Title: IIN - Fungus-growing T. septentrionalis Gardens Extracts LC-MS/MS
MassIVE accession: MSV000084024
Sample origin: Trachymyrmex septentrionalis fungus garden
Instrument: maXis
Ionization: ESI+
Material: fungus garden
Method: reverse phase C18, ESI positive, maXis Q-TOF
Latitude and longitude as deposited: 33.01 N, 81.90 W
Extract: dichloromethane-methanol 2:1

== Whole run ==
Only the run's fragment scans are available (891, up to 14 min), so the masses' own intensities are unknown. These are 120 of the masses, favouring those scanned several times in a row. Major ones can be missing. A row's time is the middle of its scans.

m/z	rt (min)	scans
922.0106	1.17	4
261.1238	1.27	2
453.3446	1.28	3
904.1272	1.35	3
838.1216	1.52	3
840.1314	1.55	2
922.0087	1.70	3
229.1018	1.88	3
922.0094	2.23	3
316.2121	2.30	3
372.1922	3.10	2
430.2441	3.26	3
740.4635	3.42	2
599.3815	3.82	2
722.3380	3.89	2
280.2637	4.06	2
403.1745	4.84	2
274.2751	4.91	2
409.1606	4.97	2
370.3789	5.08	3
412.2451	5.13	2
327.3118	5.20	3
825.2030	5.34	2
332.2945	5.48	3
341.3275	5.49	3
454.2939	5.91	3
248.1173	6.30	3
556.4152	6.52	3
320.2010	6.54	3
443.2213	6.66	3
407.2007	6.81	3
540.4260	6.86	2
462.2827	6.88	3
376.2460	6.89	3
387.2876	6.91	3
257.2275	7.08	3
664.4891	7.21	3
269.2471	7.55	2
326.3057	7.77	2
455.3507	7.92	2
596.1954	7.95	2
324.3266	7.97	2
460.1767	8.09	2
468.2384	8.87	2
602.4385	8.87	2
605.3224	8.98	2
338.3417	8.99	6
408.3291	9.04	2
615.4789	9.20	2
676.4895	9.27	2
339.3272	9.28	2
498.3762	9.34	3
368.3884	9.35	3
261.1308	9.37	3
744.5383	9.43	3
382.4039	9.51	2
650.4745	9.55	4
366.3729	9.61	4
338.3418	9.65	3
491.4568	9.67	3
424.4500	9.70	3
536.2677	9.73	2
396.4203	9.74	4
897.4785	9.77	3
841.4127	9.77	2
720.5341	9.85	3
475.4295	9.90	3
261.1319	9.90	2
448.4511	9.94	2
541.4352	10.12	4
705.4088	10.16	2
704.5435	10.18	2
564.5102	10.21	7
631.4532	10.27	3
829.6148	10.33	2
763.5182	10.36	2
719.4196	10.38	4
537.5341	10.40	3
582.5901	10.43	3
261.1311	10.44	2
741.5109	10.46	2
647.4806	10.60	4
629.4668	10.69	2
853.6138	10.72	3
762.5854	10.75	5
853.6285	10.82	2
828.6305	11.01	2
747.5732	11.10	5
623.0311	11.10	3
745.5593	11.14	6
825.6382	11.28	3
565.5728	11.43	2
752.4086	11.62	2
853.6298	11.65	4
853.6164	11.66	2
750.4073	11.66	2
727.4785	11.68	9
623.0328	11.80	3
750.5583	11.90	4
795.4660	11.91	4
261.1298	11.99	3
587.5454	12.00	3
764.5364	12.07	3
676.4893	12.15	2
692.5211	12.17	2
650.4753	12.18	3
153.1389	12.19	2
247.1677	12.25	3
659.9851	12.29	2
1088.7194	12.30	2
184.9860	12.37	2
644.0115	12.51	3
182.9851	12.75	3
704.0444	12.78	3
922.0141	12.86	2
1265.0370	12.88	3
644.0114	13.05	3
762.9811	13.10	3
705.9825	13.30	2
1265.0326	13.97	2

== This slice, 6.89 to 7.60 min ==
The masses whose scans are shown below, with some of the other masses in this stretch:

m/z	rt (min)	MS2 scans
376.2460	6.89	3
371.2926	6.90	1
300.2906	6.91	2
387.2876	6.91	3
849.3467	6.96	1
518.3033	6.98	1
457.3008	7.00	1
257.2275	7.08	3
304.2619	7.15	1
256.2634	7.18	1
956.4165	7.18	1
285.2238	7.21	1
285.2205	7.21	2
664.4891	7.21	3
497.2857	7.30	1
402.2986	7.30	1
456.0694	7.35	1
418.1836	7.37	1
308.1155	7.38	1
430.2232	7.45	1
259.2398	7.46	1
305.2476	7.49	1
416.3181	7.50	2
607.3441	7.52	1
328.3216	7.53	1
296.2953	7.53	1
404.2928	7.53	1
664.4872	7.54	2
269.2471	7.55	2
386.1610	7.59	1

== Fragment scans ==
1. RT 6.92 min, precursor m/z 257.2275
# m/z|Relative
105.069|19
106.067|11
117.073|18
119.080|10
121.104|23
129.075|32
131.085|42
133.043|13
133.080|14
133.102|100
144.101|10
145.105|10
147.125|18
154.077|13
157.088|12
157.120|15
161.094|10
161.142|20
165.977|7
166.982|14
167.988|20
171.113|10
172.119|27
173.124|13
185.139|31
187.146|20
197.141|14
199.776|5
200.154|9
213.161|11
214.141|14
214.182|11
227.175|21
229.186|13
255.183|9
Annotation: The ion is C19H29+. A better scan would help confirm this. Some main peaks are unassigned, so the spectrum may be mixed.

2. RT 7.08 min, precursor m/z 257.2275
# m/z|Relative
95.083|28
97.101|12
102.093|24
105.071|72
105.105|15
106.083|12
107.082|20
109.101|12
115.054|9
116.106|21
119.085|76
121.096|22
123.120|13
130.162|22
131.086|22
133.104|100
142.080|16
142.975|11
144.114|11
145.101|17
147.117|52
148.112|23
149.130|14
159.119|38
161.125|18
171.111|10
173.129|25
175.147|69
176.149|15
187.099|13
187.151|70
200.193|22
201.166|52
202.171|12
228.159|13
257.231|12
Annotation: Ion formula probably C19H29+. May be an in-source fragment. Some main peaks are unassigned, so the spectrum may be mixed.

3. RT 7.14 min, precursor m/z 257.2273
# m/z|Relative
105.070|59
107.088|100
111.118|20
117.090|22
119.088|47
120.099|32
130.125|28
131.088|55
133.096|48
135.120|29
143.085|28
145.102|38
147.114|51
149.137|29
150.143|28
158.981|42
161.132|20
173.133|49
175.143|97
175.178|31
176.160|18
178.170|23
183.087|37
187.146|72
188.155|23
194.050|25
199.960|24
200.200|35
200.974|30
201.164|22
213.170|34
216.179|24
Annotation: Mass differences fit C4H8 to 201.164. Fragments with one fitting formula: 173.133 C13H17+, 161.132 C12H17+, 145.102 C11H13+, 111.118 C8H15+, 105.070 C8H9+. No confident formula. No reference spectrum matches.

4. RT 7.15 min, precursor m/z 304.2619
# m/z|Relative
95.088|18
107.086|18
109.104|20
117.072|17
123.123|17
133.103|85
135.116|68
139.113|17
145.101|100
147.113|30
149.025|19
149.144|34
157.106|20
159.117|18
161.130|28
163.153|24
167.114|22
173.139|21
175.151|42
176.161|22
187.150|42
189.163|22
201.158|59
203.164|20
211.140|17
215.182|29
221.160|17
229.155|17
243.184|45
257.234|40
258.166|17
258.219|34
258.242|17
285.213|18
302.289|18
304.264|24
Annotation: Ion formula probably C20H34NO+. Some main peaks are unassigned, so the spectrum may be mixed.

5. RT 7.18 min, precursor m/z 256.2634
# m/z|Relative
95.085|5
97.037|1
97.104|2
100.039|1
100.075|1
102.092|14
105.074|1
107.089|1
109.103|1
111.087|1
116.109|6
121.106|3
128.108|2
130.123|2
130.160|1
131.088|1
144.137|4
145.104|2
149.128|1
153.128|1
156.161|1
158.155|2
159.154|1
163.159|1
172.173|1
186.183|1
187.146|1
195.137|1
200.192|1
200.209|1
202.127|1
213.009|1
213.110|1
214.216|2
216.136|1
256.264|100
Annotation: The ion is C16H34NO+.
Peaks: 95.085 = C7H11+ | 100.075 = C5H10NO+ | 102.092 = C5H12NO+ | 128.108 = C7H14NO+ | 130.123 = C7H16NO+ | 130.160 = C8H20N+ | 158.155 = C9H20NO+ (loss of C7H14) | 214.216 = C13H28NO+ (loss of C3H6) | 256.264 = precursor

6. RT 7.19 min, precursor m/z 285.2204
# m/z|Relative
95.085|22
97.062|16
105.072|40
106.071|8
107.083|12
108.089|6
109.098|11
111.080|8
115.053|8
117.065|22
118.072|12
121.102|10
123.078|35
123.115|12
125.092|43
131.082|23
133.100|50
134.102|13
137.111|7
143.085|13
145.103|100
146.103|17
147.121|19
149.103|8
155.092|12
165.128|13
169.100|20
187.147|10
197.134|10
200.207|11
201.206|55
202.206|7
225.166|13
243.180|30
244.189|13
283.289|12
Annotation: Ion formula probably C20H29O+. Some main peaks are unassigned, so the spectrum may be mixed.

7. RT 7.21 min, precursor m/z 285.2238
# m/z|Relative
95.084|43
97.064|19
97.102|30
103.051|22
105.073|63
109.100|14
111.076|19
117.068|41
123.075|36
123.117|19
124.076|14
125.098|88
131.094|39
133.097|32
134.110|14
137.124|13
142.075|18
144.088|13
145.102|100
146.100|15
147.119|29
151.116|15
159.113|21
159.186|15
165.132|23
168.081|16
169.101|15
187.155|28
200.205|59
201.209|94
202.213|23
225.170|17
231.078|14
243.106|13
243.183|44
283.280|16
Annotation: Fragments with one fitting formula: 159.186 C9H23N2+, 145.102 C11H13+, 123.117 C9H15+, 97.102 C7H13+. No confident formula. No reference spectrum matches.

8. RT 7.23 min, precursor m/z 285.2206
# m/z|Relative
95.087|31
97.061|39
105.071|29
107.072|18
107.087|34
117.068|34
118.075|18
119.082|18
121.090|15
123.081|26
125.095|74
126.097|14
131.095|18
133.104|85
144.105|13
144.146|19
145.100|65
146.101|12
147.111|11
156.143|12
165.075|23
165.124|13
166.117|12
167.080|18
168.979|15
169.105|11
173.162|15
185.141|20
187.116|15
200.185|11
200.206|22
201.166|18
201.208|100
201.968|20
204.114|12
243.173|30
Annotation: Ion formula probably C20H29O+. Some main peaks are unassigned, so the spectrum may be mixed.

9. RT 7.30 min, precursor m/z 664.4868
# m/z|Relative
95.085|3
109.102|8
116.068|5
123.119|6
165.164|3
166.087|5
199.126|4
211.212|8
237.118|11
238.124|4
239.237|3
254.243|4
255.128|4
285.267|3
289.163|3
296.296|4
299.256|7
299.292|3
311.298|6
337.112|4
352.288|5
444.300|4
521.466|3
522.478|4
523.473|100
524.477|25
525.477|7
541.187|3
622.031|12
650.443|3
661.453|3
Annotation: PE 30:0, C35H70NO8P, [M+H]+; phosphatidylethanolamine by its class-specific fragments. Only the total of carbons and double bonds is known.
Peaks: 109.102 = C8H13+ | 166.087 = C9H12NO2+ | 299.256 = C18H35O3+ | 523.473 = C33H63O4+

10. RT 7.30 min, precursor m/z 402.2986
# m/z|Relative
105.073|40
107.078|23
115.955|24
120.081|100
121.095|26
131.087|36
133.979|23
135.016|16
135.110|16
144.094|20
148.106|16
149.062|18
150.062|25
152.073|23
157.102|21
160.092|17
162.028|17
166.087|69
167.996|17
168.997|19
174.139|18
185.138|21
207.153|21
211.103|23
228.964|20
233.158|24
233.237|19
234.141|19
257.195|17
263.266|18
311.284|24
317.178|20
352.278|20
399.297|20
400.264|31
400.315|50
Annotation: Ion formula probably C25H40NO3+. Some main peaks are unassigned, so the spectrum may be mixed.

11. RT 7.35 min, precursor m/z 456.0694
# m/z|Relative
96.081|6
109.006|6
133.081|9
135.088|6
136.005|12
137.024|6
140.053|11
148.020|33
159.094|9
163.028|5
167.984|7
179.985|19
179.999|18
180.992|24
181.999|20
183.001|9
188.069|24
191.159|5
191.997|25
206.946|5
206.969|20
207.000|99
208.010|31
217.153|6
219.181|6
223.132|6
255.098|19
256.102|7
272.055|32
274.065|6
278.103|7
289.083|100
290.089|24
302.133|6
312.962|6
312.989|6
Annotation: Fragments with one fitting formula: 96.081 C6H10N+. Candidate ion formulas, none certain: C17H18N3O10S+ 0.19. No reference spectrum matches.

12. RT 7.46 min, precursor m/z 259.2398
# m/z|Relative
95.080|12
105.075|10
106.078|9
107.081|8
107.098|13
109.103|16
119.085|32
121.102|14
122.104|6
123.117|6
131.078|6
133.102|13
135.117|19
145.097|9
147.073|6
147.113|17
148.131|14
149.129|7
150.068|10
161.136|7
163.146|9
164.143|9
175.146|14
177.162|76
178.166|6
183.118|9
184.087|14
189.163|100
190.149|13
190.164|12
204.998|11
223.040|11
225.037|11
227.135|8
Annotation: The ion is C19H31+. A better scan would help confirm this. Some main peaks are unassigned, so the spectrum may be mixed.

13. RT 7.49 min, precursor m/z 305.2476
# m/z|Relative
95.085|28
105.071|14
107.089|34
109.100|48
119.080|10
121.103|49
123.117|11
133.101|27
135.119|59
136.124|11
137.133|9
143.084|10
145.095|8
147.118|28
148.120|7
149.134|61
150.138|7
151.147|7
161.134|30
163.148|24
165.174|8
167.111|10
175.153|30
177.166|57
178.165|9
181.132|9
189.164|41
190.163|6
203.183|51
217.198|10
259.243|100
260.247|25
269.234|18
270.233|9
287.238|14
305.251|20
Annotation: The ion is C20H33O2+.

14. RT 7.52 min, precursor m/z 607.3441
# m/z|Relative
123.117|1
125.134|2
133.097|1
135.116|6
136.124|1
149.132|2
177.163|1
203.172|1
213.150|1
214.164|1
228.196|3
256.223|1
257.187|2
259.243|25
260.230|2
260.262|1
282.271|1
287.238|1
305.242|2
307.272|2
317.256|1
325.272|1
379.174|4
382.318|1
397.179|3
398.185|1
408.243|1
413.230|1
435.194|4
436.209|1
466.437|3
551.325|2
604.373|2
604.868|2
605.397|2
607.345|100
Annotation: Ion formula probably C31H52NaO10+.
Peaks: 123.117 = C9H15+ | 135.116 = C10H15+ | 149.132 = C11H17+ | 257.187 = C16H26NaO+ | 259.243 = C19H31+ | 287.238 = C20H31O+ | 305.242 = C18H34NaO2+ | 413.230 = C23H34NaO5+ | 551.325 = C30H47O9+ | 607.345 = precursor

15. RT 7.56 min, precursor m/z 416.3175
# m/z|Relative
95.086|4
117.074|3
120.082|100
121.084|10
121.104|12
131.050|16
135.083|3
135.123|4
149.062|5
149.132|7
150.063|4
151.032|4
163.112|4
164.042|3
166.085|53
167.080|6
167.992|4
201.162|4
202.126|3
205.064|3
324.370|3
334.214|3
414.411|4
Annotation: Fragments with one fitting formula: 120.082 C8H10N+. Often a marker: 120.082 (phenylalanine immonium); isomers are possible. Candidate ion formulas, none certain: C23H46NO3S+ 0.28. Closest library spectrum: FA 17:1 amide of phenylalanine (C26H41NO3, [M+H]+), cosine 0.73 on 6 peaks; too weak to name it.

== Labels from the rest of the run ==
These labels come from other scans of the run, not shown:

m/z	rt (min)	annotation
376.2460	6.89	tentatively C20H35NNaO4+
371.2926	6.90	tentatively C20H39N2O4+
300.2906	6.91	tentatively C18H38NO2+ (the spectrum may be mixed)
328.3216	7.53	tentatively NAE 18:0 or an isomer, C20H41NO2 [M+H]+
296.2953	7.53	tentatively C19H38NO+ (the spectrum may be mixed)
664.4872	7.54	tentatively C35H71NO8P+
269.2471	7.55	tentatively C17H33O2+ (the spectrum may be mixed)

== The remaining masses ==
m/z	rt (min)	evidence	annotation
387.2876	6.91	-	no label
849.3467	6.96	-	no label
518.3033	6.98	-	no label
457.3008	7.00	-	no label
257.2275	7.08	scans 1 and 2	probably C19H29+ (the spectrum may be mixed)
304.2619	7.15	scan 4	tentatively C20H34NO+ (the spectrum may be mixed)
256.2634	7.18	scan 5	C16H34NO+
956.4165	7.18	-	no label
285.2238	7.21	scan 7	no label
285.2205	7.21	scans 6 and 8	tentatively C20H29O+ (the spectrum may be mixed)
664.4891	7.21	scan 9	PE 30:0, C35H70NO8P [M+H]+
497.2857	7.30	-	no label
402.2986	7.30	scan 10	tentatively C25H40NO3+ (the spectrum may be mixed)
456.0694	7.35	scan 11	no label
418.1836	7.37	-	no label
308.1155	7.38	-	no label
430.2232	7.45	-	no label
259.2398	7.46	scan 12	probably C19H31+ (the spectrum may be mixed)
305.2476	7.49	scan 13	probably C20H33O2+
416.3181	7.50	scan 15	no label
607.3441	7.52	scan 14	tentatively C31H52NaO10+
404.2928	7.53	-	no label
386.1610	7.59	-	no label